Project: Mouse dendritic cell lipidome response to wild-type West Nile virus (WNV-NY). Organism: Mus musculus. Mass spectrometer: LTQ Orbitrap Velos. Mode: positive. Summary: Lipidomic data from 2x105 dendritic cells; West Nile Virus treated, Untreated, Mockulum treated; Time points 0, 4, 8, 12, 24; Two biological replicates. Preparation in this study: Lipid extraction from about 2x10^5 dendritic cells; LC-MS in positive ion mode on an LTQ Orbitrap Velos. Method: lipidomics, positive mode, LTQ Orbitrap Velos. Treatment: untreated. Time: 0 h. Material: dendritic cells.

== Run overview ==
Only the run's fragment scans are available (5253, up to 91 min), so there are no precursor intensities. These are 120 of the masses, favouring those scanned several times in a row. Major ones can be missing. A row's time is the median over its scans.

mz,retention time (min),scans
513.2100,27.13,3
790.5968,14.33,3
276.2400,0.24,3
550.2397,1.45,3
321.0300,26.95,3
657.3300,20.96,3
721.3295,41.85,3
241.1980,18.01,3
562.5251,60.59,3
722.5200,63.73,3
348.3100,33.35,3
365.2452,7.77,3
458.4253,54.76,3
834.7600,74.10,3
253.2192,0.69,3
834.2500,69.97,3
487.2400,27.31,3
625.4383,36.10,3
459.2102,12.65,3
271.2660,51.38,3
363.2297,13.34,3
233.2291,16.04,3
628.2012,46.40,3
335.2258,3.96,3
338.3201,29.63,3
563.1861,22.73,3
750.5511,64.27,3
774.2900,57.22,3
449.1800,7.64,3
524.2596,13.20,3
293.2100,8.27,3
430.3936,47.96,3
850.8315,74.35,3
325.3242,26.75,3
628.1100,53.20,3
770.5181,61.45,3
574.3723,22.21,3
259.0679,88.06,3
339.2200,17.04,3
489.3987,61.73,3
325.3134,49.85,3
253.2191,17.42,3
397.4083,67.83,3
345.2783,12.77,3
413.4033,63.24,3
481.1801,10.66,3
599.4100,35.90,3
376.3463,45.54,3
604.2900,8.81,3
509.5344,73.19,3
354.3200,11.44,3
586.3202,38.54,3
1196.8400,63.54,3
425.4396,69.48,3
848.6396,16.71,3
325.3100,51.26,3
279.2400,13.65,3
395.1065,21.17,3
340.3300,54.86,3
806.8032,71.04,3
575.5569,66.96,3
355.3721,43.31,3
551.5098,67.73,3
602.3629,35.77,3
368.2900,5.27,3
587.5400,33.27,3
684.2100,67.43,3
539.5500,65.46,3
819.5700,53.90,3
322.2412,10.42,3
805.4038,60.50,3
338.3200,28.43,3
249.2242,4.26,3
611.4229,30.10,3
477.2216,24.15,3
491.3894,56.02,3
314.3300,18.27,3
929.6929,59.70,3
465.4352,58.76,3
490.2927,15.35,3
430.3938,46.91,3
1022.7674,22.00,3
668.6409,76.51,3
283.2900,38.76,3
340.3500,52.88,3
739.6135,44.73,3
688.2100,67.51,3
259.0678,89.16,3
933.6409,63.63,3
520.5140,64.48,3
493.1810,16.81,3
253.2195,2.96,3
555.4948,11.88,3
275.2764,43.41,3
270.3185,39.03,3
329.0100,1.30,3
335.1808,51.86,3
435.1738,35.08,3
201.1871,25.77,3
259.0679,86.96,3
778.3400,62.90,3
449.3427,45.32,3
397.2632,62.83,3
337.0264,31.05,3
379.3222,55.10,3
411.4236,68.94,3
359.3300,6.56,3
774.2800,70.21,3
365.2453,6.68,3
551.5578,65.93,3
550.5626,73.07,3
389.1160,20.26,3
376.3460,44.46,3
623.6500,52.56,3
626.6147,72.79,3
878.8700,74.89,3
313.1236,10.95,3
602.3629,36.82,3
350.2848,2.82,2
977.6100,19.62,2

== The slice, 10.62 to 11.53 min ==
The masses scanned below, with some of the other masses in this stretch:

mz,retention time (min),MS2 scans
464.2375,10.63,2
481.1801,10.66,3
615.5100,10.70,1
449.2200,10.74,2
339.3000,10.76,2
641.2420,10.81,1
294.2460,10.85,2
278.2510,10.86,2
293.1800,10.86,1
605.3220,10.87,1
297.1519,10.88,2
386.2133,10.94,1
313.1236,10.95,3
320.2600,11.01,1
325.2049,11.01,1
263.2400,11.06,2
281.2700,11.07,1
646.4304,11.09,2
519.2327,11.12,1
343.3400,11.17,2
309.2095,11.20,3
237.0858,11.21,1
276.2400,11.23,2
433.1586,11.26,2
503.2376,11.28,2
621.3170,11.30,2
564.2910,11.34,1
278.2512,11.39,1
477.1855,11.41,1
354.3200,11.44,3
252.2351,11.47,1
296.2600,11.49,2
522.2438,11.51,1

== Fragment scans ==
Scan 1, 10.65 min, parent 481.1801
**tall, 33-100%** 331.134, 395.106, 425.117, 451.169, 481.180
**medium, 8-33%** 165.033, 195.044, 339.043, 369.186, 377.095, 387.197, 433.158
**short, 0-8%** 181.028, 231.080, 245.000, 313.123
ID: Mass differences fit CH2O to 451.169, C4H8 to 425.117.

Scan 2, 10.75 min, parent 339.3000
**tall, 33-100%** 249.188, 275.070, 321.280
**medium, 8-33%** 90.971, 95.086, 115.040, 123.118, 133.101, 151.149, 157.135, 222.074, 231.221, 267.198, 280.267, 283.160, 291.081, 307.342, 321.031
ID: Small ions: 123.118 C9H15+, 115.040 C5H7O3+, 95.086 C7H11+.

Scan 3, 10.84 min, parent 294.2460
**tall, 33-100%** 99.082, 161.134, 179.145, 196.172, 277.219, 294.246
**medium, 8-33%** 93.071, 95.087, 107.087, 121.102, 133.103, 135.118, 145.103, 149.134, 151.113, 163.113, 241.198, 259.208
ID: Ion formula probably C18H32NO2+.
Peaks:
- 294.246: precursor
- 277.219: C18H29O2+ loss of NH3
- 259.208: C18H27O+ loss of H2O + NH3
- 241.198: C18H25+ loss of 2 H2O + NH3
- 196.172: C12H22NO+ loss of C6H10O
- 179.145: C12H19O+
- 163.113: C11H15O+
- 161.134: C12H17+
- 151.113: C10H15O+
- 149.134: C11H17+
- 145.103: C11H13+
- 135.118: C10H15+
- 133.103: C10H13+
- 121.102: C9H13+
- 107.087: C8H11+
- 99.082: C6H11O+
- 95.087: C7H11+
- 93.071: C7H9+

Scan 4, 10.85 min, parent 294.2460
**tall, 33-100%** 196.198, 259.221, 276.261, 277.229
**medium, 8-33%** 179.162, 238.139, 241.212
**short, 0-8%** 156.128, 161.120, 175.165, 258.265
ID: Ion formula probably C18H32NO2+. A better scan would help confirm this. Some main peaks are unassigned, so the spectrum may be mixed.

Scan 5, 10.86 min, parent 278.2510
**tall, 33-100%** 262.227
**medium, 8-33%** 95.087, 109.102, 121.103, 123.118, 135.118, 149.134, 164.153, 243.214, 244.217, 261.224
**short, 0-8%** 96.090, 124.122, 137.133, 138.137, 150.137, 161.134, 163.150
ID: Composition C18H32NO+; not identified further. A better scan would help confirm this.

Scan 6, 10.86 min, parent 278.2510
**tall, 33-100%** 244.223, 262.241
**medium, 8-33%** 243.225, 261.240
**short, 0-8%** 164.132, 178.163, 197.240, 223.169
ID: Composition C18H32NO+; not identified further. A better scan would help confirm this. Some main peaks are unassigned, so the spectrum may be mixed.

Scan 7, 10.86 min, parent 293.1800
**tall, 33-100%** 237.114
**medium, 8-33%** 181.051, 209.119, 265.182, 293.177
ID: Ion formula probably C17H25O4+.
Peaks:
- 293.177: precursor
- 265.182: C16H25O3+ loss of CO
- 237.114: C13H17O4+ loss of C4H8
- 209.119: C12H17O3+ loss of C5H8O
- 181.051: C9H9O4+

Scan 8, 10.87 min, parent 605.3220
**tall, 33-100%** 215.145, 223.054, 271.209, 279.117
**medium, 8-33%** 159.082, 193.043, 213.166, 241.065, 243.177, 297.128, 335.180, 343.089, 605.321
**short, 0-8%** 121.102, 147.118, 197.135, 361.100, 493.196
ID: Bis (2,4-di-tert-butylphenyl) pentaerythritol diphosphite, CC(C)(C)c1ccc(OP2OCC3(CO2)COP(Oc2ccc(C(C)(C)C)cc2C(C)(C)C)OC3)c(C(C)(C)C)c1 or a close isomer (C33H50O6P2, [M+H]+).
Structure candidates for C33H50O6P2 [M+H]+, most likely first:
- Bis (2,4-di-tert-butylphenyl) pentaerythritol diphosphite, CC(C)(C)c1ccc(OP2OCC3(CO2)COP(Oc2ccc(C(C)(C)C)cc2C(C)(C)C)OC3)c(C(C)(C)C)c1 (38%)
- something else (62%)
Peaks:
- 605.321: precursor
- 493.196: C25H35O6P2+
- 361.100: C15H23O6P2+
- 343.089: C15H21O5P2+
- 271.209: C19H27O+
- 243.177: C17H23O+
- 223.054: C11H12O3P+
- 215.145: C15H19O+
- 213.166: C16H21+
- 197.135: C15H17+
- 159.082: C11H11O+
- 147.118: C11H15+
- 121.102: C9H13+

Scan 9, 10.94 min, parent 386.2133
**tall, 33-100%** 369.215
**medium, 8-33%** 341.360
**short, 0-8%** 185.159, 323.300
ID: Formula candidates: C26H28NO2+ 0.28.

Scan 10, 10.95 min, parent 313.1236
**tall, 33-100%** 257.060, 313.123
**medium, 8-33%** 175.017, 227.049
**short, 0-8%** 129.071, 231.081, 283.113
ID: Mass differences fit C4H8 to 257.060. Small ions: 129.071 C10H9+. Formula candidates: C15H22O5P+ 0.31.

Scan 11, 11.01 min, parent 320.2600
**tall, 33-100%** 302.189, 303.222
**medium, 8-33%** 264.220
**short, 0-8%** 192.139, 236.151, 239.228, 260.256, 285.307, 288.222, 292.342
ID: Ion formula probably C20H34NO2+.

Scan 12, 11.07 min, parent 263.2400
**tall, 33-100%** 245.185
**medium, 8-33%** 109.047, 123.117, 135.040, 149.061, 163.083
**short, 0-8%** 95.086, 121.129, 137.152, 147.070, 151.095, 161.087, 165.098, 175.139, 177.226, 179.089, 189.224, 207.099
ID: Composition C18H31O+; not identified further. A better scan would help confirm this. Some main peaks are unassigned, so the spectrum may be mixed.

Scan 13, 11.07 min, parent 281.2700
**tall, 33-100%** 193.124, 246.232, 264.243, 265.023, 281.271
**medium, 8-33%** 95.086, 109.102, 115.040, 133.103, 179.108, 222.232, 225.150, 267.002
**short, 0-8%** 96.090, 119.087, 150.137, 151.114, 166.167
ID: Ion formula probably C18H34NO+. The selected precursor is its M+1 isotope peak.

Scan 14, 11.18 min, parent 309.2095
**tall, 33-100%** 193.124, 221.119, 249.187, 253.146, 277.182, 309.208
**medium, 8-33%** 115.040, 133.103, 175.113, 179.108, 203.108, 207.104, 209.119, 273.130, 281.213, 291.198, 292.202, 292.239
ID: C18H29O4+; most likely C18H28O4 as [M+H]+. No structure assigned.
Peaks:
- 309.208: precursor
- 291.198: C18H27O3+ loss of H2O
- 281.213: C17H29O3+ loss of CO
- 277.182: C17H25O3+ loss of CH4O
- 253.146: C14H21O4+ loss of C4H8
- 249.187: C16H25O2+ loss of C2H4O2
- 221.119: C13H17O3+ loss of C5H12O
- 209.119: C12H17O3+
- 207.104: C12H15O3+
- 193.124: C12H17O2+
- 179.108: C11H15O2+
- 175.113: C12H15O+
- 133.103: C10H13+
- 115.040: C5H7O3+

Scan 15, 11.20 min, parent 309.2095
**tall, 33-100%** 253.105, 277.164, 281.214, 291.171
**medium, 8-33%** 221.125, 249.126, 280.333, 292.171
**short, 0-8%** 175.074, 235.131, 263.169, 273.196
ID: Composition C18H29O4+; not identified further. A better scan would help confirm this. Some main peaks are unassigned, so the spectrum may be mixed.

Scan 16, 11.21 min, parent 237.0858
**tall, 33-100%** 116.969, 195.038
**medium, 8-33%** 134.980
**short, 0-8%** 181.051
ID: Reads as calcium adduct ion (CaC8H21O3S+).

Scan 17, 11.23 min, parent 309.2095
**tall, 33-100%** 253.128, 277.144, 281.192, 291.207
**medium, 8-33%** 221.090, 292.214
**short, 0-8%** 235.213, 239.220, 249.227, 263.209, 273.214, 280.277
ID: Composition C18H29O4+; not identified further. A better scan would help confirm this. Some main peaks are unassigned, so the spectrum may be mixed.

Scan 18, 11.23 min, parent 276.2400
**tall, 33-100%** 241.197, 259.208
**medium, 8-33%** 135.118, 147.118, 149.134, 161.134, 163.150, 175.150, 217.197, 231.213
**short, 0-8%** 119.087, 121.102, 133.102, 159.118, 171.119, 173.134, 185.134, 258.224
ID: Unassigned.

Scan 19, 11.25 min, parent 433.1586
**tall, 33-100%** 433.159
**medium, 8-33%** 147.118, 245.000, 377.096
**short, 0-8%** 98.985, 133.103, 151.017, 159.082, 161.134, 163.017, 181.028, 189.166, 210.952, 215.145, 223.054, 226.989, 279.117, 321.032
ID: Mass differences fit C4H8 to 377.096. Small ions: 161.134 C12H17+, 147.118 C11H15+.

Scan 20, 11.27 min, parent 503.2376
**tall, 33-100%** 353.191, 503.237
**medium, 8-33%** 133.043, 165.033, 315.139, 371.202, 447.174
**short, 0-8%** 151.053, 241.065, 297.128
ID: Mass differences fit C4H8 to 447.174. Formula candidates: C24H41O7P2+ 0.12.

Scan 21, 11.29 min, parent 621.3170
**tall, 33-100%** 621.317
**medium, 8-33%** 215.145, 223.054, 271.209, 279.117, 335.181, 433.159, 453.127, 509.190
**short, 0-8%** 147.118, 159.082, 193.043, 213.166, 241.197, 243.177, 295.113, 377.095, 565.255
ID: C33H51O7P2+; most likely C33H50O7P2 as [M+H]+. No structure assigned.
Peaks:
- 621.317: precursor
- 565.255: C29H43O7P2+ loss of C4H8
- 509.190: C25H35O7P2+
- 453.127: C21H27O7P2+
- 433.159: C19H31O7P2+
- 377.095: C15H23O7P2+
- 271.209: C19H27O+
- 243.177: C17H23O+
- 241.197: C18H25+
- 223.054: C11H12O3P+
- 215.145: C15H19O+
- 213.166: C16H21+
- 159.082: C11H11O+
- 147.118: C11H15+

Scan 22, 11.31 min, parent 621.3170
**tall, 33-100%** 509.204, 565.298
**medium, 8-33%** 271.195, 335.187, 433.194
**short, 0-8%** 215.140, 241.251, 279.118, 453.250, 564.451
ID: Composition C33H51O7P2+; not identified further. A better scan would help confirm this. Some main peaks are unassigned, so the spectrum may be mixed.

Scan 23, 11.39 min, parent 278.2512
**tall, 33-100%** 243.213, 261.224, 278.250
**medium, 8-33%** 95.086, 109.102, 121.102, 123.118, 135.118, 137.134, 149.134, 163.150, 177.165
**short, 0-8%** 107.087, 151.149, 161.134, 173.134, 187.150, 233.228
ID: Composition C18H32NO+; not identified further.
Peaks:
- 278.250: precursor
- 261.224: C18H29O+ loss of NH3
- 243.213: C18H27+ loss of H2O + NH3
- 233.228: C17H29+ loss of CH3NO
- 177.165: C13H21+
- 163.150: C12H19+
- 161.134: C12H17+
- 151.149: C11H19+
- 149.134: C11H17+
- 137.134: C10H17+
- 135.118: C10H15+
- 123.118: C9H15+
- 121.102: C9H13+
- 109.102: C8H13+
- 107.087: C8H11+
- 95.086: C7H11+

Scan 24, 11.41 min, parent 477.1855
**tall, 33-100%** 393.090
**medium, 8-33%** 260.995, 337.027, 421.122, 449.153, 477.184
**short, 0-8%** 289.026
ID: Mass differences fit C2H4 to 449.153, C4H8 to 421.122. Formula candidates: C21H33O10S+ 0.08.

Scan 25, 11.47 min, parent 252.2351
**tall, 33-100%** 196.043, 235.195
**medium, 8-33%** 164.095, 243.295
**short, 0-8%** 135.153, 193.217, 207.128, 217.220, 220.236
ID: Ion formula probably C16H30NO+. Another ion of the same compound would help confirm this. Some main peaks are unassigned, so the spectrum may be mixed.

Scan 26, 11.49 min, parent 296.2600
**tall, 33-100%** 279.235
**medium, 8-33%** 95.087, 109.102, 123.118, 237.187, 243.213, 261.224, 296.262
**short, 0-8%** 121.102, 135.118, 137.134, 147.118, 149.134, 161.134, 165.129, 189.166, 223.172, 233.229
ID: Composition C18H34NO2+; not identified further.
Peaks:
- 296.262: precursor
- 279.235: C18H31O2+ loss of NH3
- 261.224: C18H29O+ loss of H2O + NH3
- 243.213: C18H27+ loss of 2 H2O + NH3
- 237.187: C15H25O2+ loss of C3H9N
- 223.172: C14H23O2+ loss of C4H11N
- 161.134: C12H17+
- 147.118: C11H15+
- 137.134: C10H17+
- 135.118: C10H15+
- 123.118: C9H15+
- 121.102: C9H13+
- 109.102: C8H13+
- 95.087: C7H11+

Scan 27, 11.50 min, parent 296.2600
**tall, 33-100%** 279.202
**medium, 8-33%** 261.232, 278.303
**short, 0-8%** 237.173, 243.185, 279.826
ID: Ion formula probably C18H34NO2+. Some main peaks are unassigned, so the spectrum may be mixed.

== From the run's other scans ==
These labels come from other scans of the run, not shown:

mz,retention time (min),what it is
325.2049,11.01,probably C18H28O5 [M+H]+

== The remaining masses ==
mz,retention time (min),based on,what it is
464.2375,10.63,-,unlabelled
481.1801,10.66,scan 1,unlabelled
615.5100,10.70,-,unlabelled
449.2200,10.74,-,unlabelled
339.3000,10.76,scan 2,unlabelled
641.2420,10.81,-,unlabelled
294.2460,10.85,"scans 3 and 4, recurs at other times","tentatively C18H32NO2+ (perhaps background, or a peak's tail)"
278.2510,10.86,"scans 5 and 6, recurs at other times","probably C18H32NO+ (perhaps background, or a peak's tail)"
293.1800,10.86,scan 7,tentatively C17H25O4+
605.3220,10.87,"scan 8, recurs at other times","Bis (2,4-di-tert-butylphenyl) pentaerythritol diphosphite or an isomer, C33H50O6P2 [M+H]+, usually a lab contaminant (perhaps background, or a peak's tail)"
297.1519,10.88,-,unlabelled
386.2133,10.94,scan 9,unlabelled
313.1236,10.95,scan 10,unlabelled
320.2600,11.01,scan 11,tentatively C20H34NO2+
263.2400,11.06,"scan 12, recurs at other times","probably C18H31O+ (the spectrum may be mixed) (perhaps background, or a peak's tail)"
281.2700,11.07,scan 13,perhaps an isotope peak of C18H34NO+
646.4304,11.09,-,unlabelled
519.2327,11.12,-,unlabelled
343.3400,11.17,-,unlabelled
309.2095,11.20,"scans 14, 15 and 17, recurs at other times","probably C18H28O4 [M+H]+ (perhaps background, or a peak's tail)"
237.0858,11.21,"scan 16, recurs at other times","probably a calcium adduct ion (perhaps background, or a peak's tail)"
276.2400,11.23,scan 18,unlabelled
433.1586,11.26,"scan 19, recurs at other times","unlabelled (perhaps background, or a peak's tail)"
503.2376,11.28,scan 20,unlabelled
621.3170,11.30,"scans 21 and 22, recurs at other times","probably C33H50O7P2 [M+H]+ (perhaps background, or a peak's tail)"
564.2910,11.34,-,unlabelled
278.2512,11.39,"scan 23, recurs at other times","C18H32NO+ (perhaps background, or a peak's tail)"
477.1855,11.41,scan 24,unlabelled
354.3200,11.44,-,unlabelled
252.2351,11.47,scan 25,tentatively C16H30NO+ (the spectrum may be mixed)
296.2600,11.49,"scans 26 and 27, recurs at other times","C18H34NO2+ (perhaps background, or a peak's tail)"
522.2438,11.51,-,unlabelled